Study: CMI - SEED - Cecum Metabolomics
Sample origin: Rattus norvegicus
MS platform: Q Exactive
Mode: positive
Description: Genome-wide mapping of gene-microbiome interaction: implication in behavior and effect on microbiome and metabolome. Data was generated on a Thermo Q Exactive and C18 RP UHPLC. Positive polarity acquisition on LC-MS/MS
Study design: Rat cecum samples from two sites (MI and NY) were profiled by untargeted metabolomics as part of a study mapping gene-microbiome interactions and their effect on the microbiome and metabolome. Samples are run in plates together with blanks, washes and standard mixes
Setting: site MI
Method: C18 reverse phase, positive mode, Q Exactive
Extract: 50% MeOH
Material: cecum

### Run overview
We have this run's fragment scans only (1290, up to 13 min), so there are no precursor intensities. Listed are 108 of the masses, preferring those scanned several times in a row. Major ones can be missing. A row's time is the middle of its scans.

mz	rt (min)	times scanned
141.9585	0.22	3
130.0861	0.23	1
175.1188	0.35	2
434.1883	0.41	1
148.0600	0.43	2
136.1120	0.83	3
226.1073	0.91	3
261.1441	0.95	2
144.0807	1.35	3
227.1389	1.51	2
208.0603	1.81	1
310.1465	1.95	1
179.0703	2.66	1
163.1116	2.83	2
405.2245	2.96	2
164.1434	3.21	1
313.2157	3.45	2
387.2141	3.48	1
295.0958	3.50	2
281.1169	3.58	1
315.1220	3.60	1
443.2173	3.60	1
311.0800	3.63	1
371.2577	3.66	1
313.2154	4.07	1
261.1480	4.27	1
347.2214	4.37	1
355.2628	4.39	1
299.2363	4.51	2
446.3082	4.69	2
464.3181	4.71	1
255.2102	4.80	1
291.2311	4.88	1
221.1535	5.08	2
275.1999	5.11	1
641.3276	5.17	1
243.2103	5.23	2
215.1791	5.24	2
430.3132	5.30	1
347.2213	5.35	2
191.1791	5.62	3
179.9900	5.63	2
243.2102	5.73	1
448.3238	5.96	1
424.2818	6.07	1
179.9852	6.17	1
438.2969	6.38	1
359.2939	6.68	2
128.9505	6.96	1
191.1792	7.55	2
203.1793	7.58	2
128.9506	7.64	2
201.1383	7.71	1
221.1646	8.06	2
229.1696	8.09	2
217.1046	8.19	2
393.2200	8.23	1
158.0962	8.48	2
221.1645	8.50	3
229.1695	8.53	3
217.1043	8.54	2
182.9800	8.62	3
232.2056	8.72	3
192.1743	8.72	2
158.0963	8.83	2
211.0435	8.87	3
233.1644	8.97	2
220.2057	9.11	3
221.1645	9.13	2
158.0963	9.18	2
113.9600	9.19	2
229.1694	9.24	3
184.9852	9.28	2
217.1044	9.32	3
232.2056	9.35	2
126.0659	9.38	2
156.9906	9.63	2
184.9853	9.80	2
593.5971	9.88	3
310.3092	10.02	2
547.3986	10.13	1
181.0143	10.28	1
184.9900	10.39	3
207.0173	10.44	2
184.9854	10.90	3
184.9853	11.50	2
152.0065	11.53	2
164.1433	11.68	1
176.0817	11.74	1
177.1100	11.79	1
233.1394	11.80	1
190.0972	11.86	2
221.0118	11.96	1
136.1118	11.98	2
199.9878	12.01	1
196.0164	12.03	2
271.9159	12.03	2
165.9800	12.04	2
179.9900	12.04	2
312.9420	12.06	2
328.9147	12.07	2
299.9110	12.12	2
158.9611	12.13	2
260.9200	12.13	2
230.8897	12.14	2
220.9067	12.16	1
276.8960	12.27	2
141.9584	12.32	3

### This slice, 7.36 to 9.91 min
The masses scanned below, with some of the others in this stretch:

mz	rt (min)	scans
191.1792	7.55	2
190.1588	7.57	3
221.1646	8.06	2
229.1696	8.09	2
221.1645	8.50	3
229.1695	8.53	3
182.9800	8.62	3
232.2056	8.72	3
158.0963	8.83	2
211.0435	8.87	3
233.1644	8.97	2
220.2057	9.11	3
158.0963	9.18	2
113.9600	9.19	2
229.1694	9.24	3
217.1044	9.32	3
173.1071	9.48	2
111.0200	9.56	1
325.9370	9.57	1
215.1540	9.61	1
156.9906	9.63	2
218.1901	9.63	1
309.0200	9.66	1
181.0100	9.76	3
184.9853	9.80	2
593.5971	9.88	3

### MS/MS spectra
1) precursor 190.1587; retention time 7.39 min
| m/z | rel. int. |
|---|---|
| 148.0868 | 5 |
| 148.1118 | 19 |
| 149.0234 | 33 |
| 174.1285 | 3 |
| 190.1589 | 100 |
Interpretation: Assigned ions: 174.1285 C12H16N+, 148.1118 C10H14N+. The ion is C13H20N+.

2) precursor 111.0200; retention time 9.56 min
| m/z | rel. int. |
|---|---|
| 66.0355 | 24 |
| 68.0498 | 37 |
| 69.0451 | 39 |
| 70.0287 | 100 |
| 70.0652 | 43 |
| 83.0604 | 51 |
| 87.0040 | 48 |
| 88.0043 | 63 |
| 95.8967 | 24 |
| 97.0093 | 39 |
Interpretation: Unassigned.

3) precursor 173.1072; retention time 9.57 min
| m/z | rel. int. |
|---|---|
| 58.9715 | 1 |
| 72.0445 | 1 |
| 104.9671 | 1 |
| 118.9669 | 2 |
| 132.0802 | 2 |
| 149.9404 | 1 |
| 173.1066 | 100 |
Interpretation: The ion is C11H13N2+. A better scan would help confirm this.

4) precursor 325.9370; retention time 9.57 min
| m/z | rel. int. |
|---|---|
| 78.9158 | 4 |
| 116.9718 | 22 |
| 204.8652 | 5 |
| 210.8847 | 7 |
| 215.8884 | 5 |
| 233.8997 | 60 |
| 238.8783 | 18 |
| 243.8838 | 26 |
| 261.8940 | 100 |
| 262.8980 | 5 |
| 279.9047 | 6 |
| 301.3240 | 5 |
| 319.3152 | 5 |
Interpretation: Reads as inorganic or metal-containing ion. Estimated probability 0.80.

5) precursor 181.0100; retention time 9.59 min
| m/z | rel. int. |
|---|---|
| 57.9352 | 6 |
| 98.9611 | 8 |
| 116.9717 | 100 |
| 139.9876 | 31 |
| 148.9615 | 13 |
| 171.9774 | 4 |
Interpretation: Reads as inorganic or metal-containing ion. Estimated probability 0.80.

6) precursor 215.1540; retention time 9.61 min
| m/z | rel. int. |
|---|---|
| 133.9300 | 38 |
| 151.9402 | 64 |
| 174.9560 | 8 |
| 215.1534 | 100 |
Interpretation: Reads as inorganic or metal-containing ion. Estimated probability 0.80.

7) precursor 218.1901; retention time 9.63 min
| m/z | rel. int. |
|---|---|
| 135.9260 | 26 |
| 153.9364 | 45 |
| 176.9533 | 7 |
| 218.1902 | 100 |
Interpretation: Reads as inorganic or metal-containing ion. Estimated probability 0.80.

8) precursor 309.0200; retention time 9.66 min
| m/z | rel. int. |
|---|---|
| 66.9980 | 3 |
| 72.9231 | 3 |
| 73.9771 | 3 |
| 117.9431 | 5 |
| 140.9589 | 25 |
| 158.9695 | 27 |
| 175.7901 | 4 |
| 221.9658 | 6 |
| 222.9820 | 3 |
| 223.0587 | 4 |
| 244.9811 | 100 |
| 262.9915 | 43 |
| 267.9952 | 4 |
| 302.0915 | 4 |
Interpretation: Reads as inorganic or metal-containing ion. Estimated probability 0.80.

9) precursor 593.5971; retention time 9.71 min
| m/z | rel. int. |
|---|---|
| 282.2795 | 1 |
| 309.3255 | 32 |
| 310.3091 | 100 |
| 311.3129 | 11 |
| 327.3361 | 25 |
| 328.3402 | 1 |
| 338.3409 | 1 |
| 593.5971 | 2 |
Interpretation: [M+H]+ of C38H76N2O2; probably CCCCCCCCCCCCCCCCCC(=O)NCCNC(=O)CCCCCCCCCCCCCCCCC or a near isomer. Estimated probability 0.75. Class: Fatty Acyls.

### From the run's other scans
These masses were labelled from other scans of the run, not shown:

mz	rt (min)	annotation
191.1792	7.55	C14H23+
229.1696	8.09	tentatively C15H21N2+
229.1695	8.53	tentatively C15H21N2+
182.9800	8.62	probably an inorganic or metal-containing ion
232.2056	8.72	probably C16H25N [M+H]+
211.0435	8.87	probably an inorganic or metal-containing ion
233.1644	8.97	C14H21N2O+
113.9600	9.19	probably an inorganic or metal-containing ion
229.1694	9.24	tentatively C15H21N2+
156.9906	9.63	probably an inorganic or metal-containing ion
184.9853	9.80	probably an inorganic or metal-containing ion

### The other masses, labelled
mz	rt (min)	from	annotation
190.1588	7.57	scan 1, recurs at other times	probably C13H20N+ (perhaps background, or a peak's tail)
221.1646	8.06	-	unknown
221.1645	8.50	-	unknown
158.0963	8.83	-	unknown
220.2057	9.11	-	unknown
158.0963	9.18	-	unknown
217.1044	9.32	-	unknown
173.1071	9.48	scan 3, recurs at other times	probably C11H13N2+ (perhaps background, or a peak's tail)
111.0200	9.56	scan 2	unknown
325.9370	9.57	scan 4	probably an inorganic or metal-containing ion
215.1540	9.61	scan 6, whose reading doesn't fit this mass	unknown
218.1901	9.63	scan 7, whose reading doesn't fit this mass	unknown
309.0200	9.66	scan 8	probably an inorganic or metal-containing ion
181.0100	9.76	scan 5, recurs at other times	probably an inorganic or metal-containing ion (perhaps background, or a peak's tail)
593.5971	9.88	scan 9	likely CCCCCCCCCCCCCCCCCC(=O)NCCNC(=O)CCCCCCCCCCCCCCCCC or an isomer, C38H76N2O2 [M+H]+, usually a lab contaminant